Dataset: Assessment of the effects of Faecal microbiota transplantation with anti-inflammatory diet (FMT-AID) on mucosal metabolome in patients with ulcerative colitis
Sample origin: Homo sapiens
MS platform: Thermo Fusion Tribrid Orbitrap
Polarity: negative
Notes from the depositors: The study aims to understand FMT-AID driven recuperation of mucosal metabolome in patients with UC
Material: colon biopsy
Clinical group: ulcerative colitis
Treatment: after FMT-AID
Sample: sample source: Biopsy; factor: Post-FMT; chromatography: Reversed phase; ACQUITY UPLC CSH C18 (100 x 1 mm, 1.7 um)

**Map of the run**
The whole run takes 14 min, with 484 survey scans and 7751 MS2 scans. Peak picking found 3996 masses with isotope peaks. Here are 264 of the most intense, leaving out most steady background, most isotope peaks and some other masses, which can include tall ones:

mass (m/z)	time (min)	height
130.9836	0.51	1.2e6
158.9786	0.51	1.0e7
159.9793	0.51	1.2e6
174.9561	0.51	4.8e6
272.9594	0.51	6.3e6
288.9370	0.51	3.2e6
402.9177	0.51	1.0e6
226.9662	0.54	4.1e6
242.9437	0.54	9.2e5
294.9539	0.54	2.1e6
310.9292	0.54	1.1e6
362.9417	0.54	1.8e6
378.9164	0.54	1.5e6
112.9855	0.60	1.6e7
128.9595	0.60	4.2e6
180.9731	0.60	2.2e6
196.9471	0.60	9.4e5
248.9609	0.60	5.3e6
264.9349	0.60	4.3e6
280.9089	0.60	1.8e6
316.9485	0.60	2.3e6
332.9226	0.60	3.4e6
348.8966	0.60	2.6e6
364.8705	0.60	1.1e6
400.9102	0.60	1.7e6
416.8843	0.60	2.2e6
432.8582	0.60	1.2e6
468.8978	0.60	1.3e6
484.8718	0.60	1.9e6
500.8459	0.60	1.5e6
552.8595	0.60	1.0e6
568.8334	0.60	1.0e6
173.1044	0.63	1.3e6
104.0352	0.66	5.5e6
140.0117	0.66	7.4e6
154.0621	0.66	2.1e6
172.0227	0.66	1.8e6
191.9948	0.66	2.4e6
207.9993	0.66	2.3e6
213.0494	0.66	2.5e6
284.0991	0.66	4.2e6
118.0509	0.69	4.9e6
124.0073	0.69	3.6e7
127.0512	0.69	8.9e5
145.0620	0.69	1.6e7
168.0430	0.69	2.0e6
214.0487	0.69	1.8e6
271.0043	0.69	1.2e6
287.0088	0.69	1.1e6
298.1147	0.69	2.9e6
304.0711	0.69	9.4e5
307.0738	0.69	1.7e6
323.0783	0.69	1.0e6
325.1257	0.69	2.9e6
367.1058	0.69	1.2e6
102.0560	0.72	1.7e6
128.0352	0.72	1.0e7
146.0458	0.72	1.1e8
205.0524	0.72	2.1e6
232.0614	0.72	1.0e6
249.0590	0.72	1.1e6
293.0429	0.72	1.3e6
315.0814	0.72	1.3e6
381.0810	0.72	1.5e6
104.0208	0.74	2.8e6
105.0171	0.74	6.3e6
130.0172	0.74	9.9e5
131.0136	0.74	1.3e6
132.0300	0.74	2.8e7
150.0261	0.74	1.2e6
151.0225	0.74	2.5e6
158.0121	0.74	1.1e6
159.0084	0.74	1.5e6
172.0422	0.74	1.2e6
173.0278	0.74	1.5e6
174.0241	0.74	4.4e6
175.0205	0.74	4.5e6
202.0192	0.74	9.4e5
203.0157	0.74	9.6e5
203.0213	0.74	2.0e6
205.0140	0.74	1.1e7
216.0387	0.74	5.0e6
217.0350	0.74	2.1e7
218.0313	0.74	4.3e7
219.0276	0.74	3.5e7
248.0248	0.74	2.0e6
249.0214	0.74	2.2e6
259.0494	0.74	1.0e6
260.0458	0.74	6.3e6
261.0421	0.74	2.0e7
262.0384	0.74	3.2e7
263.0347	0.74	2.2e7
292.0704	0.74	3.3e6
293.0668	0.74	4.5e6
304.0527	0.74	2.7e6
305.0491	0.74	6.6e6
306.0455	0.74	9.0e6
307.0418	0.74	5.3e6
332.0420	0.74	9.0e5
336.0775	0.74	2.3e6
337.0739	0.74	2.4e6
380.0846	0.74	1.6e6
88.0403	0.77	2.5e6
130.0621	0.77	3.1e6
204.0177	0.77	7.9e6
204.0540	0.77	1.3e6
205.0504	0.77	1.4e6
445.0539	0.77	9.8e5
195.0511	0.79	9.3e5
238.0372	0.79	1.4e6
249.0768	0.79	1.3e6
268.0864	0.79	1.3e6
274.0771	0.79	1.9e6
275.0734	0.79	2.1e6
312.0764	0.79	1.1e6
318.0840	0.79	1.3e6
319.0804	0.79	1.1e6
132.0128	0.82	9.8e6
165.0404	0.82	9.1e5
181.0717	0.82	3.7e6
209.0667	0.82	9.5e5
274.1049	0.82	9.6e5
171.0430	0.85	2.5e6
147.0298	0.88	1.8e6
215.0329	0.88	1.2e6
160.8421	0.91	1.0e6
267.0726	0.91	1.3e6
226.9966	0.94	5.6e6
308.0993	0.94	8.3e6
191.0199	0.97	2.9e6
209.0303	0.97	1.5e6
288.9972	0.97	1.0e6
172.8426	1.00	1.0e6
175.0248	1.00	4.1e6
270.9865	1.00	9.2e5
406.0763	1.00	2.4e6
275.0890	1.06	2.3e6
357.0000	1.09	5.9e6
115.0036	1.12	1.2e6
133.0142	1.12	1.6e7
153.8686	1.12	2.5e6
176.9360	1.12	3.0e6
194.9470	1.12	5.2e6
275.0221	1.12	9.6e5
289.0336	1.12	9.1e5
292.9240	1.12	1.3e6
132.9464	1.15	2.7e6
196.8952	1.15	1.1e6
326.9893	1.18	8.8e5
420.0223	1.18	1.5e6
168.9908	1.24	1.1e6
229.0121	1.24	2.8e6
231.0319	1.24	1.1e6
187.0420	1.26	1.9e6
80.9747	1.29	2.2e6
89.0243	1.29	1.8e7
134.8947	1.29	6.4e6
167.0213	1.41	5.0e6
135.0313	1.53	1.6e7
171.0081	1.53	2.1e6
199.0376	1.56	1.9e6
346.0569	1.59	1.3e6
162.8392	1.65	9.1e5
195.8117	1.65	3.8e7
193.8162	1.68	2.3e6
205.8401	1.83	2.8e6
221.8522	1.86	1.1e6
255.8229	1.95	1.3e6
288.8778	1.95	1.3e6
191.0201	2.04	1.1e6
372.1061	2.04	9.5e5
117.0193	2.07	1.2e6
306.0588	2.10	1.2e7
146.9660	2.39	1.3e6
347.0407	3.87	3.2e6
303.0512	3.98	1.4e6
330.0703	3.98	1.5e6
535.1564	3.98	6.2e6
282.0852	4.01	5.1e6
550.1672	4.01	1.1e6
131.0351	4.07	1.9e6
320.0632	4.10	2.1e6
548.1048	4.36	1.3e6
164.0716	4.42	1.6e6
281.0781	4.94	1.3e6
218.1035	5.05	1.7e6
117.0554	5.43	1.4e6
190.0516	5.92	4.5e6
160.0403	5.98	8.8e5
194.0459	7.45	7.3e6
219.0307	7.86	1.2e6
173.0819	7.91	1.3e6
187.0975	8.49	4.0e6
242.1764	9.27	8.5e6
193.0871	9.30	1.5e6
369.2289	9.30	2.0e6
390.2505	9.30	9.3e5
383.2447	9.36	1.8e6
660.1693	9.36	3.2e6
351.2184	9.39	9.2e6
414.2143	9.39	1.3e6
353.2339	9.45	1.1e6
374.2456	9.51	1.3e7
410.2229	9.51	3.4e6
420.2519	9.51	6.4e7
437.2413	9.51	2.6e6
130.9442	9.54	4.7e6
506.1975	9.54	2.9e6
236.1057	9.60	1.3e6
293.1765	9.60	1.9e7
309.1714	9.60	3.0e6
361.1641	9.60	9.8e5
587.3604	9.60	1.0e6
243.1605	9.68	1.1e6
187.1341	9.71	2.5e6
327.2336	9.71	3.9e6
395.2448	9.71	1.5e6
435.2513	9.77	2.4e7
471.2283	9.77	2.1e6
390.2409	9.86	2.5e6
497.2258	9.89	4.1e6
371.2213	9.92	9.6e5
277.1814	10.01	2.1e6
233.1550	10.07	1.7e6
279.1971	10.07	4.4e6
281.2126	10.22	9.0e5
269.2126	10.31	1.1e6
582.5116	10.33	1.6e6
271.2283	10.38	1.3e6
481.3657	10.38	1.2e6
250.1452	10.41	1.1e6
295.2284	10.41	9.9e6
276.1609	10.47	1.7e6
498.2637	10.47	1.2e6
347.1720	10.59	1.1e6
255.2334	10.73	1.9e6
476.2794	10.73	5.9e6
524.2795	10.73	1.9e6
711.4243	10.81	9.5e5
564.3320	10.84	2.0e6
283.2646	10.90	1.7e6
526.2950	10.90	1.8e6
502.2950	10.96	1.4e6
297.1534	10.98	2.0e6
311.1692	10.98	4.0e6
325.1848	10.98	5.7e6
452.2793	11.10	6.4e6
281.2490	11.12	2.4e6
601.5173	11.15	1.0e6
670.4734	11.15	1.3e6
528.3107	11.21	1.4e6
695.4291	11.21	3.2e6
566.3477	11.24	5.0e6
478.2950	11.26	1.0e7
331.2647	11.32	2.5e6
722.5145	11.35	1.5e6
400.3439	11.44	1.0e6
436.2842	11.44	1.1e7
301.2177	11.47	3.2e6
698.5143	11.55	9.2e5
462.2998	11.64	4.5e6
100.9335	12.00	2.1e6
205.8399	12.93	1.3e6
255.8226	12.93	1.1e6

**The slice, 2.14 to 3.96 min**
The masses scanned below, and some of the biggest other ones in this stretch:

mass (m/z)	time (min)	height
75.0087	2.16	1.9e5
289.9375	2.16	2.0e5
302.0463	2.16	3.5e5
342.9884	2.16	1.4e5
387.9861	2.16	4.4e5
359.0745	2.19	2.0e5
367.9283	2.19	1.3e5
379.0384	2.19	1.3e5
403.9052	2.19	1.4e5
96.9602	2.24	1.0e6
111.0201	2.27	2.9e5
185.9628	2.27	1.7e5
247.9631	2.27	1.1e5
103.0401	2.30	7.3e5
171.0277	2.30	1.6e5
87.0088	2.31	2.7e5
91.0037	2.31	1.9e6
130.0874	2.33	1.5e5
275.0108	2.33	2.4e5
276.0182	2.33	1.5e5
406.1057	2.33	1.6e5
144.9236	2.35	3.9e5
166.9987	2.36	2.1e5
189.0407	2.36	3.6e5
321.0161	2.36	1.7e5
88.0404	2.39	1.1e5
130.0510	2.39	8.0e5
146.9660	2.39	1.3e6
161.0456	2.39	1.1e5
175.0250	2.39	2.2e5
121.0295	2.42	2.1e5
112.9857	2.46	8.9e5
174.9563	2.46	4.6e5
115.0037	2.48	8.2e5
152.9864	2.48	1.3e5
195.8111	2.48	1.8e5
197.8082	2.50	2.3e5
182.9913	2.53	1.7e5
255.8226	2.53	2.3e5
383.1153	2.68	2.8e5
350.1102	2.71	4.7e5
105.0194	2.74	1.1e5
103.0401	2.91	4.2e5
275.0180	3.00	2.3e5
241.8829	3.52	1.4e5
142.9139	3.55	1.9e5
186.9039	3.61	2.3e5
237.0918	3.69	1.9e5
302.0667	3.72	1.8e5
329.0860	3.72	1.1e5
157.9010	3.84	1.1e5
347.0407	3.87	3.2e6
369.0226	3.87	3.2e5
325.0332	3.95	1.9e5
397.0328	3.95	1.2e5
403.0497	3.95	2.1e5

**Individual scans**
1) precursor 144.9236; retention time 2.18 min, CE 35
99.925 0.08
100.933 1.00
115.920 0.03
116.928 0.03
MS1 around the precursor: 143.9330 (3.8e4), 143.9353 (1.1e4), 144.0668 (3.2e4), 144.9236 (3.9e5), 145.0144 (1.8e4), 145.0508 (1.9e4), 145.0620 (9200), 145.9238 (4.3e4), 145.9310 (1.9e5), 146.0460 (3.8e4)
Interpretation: Likely inorganic or metal-containing ion.

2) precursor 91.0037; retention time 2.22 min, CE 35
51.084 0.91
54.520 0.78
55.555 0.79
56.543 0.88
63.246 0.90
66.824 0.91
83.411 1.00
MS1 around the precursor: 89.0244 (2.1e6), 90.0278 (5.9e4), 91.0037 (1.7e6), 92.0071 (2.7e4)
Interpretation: Ion formula probably C2H3O4-. A better scan would help confirm this. Much of the strong signal is not assigned to this ion.

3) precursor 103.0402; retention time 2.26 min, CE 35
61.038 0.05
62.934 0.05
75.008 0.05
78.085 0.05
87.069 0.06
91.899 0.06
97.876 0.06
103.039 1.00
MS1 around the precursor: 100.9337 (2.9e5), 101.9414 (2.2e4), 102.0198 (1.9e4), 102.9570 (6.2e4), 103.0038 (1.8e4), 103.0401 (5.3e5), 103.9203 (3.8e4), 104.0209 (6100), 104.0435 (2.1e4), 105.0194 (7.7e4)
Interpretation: Likely formula C4H8O3 ([M-H]-, ion C4H7O3-).

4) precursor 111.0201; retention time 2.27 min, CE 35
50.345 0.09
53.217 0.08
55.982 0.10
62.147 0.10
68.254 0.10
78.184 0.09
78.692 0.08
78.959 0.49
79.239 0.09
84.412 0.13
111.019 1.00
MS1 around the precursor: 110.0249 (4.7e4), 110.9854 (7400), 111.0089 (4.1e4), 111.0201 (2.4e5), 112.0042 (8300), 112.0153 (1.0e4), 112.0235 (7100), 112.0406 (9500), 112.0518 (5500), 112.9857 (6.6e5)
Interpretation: Ion formula probably C4H3N2O2-. A better scan would help confirm this.

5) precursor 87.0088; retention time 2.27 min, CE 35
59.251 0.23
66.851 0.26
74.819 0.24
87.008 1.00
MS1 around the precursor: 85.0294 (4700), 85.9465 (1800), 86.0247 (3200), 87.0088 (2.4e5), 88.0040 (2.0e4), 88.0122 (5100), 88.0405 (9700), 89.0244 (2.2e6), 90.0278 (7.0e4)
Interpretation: Ion formula probably C3H3O3-. A better scan would help confirm this.

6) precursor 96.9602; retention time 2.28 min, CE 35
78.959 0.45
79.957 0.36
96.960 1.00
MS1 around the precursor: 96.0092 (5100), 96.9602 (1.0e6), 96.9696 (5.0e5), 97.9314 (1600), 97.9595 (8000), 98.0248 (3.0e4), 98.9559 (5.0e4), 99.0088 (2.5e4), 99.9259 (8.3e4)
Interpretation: The ion is HO4S-. Possibly formed in the source.

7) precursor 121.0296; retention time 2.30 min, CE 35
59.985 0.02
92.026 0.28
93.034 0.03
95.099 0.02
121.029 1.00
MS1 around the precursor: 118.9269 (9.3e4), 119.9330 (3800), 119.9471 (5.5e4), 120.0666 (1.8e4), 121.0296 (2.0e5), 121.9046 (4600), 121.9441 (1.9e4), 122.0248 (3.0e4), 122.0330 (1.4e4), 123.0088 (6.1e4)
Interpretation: Tentatively 4-hydroxybenzaldehyde, O=Cc1ccc(O)cc1 or a related isomer (C7H6O2, [M-H]-). Class: Organooxygen compounds.
Chance of each structure for C7H6O2 [M-H]-: 0.47 4-hydroxybenzaldehyde, O=Cc1ccc(O)cc1; 0.13 3-Hydroxybenzaldehyde, O=Cc1cccc(O)c1; 0.10 2-Hydroxybenzaldehyde, O=Cc1ccccc1O; 0.30 none of these
Peak formulas, by exact mass: 121.029 precursor; 93.034 C6H5O- loss of CO; 92.026 C6H4O-•

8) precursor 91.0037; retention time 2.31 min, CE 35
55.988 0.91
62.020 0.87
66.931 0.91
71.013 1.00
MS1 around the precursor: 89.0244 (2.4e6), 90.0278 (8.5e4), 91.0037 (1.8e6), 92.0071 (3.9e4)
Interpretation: Ion formula probably C2H3O4-. A better scan would help confirm this. Much of the strong signal is not assigned to this ion.

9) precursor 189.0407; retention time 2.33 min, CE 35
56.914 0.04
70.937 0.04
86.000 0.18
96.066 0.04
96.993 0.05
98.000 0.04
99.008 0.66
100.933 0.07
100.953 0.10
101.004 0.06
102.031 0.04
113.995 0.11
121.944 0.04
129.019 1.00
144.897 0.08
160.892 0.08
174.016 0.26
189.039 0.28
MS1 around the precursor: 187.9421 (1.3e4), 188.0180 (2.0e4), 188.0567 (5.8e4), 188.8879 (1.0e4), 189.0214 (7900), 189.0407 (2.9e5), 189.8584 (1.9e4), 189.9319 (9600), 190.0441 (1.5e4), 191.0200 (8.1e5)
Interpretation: The ion is C7H9O6-.
Peak formulas, by exact mass: 189.039 precursor; 174.016 C6H6O6-•; 129.019 C5H5O4- loss of C2H4O2; 113.995 C4H2O4-•; 99.008 C4H3O3- loss of C3H6O3; 96.993 C4HO3- loss of C3H8O3

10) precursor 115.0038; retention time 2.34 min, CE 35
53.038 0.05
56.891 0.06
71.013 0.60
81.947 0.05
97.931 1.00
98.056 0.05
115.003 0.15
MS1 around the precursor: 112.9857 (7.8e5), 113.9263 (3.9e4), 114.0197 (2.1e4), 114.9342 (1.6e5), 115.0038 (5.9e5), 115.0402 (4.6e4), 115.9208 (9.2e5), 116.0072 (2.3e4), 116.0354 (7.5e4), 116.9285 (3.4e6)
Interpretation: The ion is C4H3O4-. A better scan would help confirm this.

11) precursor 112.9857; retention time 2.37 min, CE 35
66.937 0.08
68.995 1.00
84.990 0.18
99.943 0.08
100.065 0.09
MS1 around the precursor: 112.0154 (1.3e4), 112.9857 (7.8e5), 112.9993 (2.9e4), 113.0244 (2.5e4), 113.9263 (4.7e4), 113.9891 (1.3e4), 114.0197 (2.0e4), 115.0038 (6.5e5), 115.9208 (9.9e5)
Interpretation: Likely formula C2HF3O2 ([M-H]-, ion C2F3O2-). Class: Carboxylic acids and derivatives.
Chance of each structure for C2HF3O2 [M-H]-: 0.41 Trifluoroacetic acid, O=C(O)C(F)(F)F; 0.22 2,2-difluoro-2-hydroxyacetyl fluoride, O=C(F)C(O)(F)F; 0.37 none of these
Peak formulas, by exact mass: 84.990 CF3O- loss of CO; 68.995 CF3- loss of CO2

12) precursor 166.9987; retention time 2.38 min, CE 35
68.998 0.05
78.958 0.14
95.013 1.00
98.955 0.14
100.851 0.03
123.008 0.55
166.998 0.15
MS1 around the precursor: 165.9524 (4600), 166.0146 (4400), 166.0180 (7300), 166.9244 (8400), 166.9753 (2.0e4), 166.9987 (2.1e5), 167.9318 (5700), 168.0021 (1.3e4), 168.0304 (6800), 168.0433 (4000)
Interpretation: Likely formula C7H4O5 ([M-H]-, ion C7H3O5-).
Chance of each structure for C7H4O5 [M-H]-: 0.37 6-hydroxy-3,4-dioxocyclohexa-1,5-diene-1-carboxylic acid, O=C(O)C1=CC(=O)C(=O)C=C1O; 0.10 6-formyl-4-oxopyran-2-carboxylic acid, O=Cc1cc(=O)cc(C(=O)O)o1; 0.07 2-oxo-3-(5-oxofuran-2-ylidene)propanoic acid, O=C1C=CC(=CC(=O)C(=O)O)O1; 0.04 3-(2,5-dioxofuran-3-yl)prop-2-enoic acid, O=C(O)C=CC1=CC(=O)OC1=O; 0.42 none of these
Peak formulas, by exact mass: 166.998 precursor; 95.013 C5H3O2- loss of C2O3; 68.998 C3HO2- loss of C4H2O3

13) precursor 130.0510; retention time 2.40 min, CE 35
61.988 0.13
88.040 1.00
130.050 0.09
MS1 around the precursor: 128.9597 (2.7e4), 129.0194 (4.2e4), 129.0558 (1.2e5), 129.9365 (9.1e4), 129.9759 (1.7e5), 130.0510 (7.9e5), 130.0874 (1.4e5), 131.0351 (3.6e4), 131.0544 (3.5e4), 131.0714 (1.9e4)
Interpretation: The ion is C5H8NO3-. Class: Carboxylic acids and derivatives.
Peak formulas, by exact mass: 130.050 precursor; 88.040 C3H6NO2- loss of C2H2O

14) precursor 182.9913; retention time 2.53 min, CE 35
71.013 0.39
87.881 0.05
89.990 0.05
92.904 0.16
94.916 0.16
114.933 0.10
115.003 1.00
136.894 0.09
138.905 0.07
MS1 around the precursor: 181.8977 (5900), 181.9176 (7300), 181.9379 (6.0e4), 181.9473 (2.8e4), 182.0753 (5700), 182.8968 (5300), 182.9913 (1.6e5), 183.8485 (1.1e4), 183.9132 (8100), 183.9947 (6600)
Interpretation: The ion is C5H4NaO6-. Another ion of the same compound would help confirm this.
Peak formulas, by exact mass: 115.003 C4H3O4- loss of CHNaO2; 71.013 C3H3O2-

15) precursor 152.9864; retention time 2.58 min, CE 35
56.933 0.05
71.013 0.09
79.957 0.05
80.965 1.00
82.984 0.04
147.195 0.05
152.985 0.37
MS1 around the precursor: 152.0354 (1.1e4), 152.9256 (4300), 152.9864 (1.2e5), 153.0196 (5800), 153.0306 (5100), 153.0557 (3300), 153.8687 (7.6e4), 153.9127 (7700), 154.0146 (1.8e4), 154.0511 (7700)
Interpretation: [M-H]- of C3H6O5S; best candidate, uncertain: 3-Sulfopropanoic acid, O=C(O)CCS(=O)(=O)O. Class: Organic sulfonic acids and derivatives.
Chance of each structure for C3H6O5S [M-H]-: 0.57 3-Sulfopropanoic acid, O=C(O)CCS(=O)(=O)O; 0.05 3-hydroxy-2-oxopropane-1-sulfonic acid, O=C(CO)CS(=O)(=O)O; 0.38 none of these
Peak formulas, by exact mass: 152.985 precursor; 80.965 HO3S- loss of C3H4O2; 71.013 C3H3O2- loss of H2O3S

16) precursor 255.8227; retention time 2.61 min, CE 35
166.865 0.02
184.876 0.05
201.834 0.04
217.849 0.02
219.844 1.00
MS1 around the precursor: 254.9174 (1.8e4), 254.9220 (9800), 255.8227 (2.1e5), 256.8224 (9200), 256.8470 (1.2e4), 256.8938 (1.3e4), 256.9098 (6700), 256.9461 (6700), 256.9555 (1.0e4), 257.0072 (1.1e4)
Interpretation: Likely inorganic or metal-containing ion.

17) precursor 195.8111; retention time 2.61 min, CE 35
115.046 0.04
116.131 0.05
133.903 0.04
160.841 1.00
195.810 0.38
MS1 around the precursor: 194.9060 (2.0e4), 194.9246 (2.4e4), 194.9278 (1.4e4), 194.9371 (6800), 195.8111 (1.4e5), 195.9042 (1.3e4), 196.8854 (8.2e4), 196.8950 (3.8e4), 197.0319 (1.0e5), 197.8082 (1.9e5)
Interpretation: Likely inorganic or metal-containing ion.

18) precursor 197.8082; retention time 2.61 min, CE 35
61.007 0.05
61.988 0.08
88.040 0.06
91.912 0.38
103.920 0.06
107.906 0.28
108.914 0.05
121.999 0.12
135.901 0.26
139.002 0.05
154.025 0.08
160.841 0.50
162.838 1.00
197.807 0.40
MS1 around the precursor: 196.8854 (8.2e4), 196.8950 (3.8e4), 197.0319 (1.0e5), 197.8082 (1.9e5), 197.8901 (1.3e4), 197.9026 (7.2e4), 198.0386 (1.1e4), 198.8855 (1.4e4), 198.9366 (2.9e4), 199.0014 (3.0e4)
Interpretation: Likely inorganic or metal-containing ion.

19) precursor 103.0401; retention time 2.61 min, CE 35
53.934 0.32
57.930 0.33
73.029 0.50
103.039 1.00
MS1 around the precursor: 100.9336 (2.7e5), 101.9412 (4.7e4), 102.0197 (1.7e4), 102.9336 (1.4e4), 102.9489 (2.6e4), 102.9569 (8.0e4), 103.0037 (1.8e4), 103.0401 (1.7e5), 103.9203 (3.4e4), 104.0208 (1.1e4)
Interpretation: Likely formula C4H8O3 ([M-H]-, ion C4H7O3-).

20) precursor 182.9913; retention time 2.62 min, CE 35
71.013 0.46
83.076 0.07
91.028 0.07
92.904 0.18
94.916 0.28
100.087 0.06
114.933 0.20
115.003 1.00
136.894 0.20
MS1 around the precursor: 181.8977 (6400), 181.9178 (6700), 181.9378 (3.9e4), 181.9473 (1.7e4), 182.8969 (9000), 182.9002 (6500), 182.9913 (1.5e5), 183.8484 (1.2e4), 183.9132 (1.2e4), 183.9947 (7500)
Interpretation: [M-H+HCOONa]- of C4H4O4; best candidate, uncertain: Fumaric acid, O=C(O)C=CC(=O)O. Another ion of the same compound would help confirm this.
Peak formulas, by exact mass: 115.003 C4H3O4- loss of CHNaO2; 71.013 C3H3O2-

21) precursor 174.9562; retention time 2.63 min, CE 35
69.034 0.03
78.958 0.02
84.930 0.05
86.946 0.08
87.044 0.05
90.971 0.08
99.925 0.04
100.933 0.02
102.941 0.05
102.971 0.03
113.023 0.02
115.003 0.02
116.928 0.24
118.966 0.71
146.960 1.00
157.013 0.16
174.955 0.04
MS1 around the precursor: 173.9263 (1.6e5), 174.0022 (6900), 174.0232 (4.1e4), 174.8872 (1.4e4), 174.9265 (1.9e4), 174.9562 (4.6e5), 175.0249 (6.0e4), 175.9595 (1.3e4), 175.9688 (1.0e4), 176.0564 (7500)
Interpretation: Likely calcium adduct ion: CaC3H3O6-.

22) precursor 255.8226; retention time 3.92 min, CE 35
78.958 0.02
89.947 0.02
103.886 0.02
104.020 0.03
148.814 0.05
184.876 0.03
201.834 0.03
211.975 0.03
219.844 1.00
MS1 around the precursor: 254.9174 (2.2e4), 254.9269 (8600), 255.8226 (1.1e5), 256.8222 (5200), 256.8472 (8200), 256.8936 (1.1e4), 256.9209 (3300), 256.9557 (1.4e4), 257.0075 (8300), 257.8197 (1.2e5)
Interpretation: Likely inorganic or metal-containing ion.

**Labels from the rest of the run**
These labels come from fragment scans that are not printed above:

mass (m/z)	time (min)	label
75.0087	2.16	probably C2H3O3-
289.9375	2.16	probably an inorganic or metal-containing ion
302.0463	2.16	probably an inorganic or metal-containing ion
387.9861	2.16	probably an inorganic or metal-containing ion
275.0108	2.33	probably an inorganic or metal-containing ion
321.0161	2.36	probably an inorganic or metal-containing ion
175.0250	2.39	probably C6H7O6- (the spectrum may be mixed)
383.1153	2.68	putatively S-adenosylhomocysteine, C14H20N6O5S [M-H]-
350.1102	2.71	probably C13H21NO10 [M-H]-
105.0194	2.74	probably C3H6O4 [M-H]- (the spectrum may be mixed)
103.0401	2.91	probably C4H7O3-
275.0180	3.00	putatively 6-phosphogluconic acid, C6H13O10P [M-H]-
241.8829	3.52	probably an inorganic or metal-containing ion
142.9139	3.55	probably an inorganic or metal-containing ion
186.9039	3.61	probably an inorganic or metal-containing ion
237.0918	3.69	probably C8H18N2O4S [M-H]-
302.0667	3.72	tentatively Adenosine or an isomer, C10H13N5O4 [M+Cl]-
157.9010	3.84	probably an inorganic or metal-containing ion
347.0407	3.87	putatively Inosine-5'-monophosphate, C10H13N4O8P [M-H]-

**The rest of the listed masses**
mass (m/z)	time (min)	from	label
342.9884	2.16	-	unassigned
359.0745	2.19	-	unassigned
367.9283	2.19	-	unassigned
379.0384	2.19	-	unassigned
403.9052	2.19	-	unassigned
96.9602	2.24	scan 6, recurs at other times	probably HO4S- (perhaps background, or a peak's tail)
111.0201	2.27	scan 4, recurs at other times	tentatively C4H3N2O2- (perhaps background, or a peak's tail)
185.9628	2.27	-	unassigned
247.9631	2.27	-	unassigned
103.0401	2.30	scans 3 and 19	probably C4H8O3 [M-H]-
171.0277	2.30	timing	probably [M-H+HCOONa]- of the molecule that gives 103.0401 (C4H8O3)
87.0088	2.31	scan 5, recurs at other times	tentatively C3H3O3- (perhaps background, or a peak's tail)
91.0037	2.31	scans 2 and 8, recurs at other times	tentatively C2H3O4- (the spectrum may be mixed) (perhaps background, or a peak's tail)
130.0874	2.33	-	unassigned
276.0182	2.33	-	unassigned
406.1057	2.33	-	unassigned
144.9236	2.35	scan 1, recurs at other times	probably an inorganic or metal-containing ion (perhaps background, or a peak's tail)
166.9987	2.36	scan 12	probably C7H4O5 [M-H]-
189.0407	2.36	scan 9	C7H9O6-
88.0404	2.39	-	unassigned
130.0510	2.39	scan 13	C5H8NO3-
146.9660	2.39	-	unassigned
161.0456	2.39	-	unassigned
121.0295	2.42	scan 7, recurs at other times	tentatively 4-hydroxybenzaldehyde or an isomer, C7H6O2 [M-H]- (perhaps background, or a peak's tail)
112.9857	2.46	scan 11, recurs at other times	probably C2HF3O2 [M-H]- (perhaps background, or a peak's tail)
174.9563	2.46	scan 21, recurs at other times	probably a calcium adduct ion (perhaps background, or a peak's tail)
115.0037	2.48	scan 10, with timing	probably [M-H]- of the molecule that gives 182.9913 (tentatively Fumaric acid)
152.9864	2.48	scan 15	tentatively 3-Sulfopropanoic acid, C3H6O5S [M-H]-
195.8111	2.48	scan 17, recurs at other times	probably an inorganic or metal-containing ion (perhaps background, or a peak's tail)
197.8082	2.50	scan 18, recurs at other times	probably an inorganic or metal-containing ion (perhaps background, or a peak's tail)
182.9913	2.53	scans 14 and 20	tentatively Fumaric acid, C4H4O4 [M-H+HCOONa]-
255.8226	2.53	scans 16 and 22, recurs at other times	probably an inorganic or metal-containing ion (perhaps background, or a peak's tail)
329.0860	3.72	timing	probably [M+NO3]- of the molecule that gives 302.0667 (tentatively Adenosine or an isomer)
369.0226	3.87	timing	probably [M+Na-2H]- of the molecule that gives 347.0407 (putatively Inosine-5'-monophosphate)
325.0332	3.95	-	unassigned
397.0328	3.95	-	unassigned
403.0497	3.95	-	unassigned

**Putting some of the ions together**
- At 2.30 min, 2 masses probably come from one molecule, C4H8O3: 103.0401 [M-H]- and 171.0277 [M-H+HCOONa]-.
- At 2.53 min, 2 masses probably come from one molecule, tentatively Fumaric acid (C4H4O4): 182.9913 [M-H+HCOONa]- and 115.0037 [M-H]-.
- At 3.72 min, 2 masses probably come from one molecule, tentatively Adenosine or an isomer (C10H13N5O4): 302.0667 [M+Cl]- and 329.0860 [M+NO3]-.
- At 3.87 min, 2 masses probably come from one molecule, putatively Inosine-5'-monophosphate (C10H13N4O8P): 347.0407 [M-H]- and 369.0226 [M+Na-2H]-.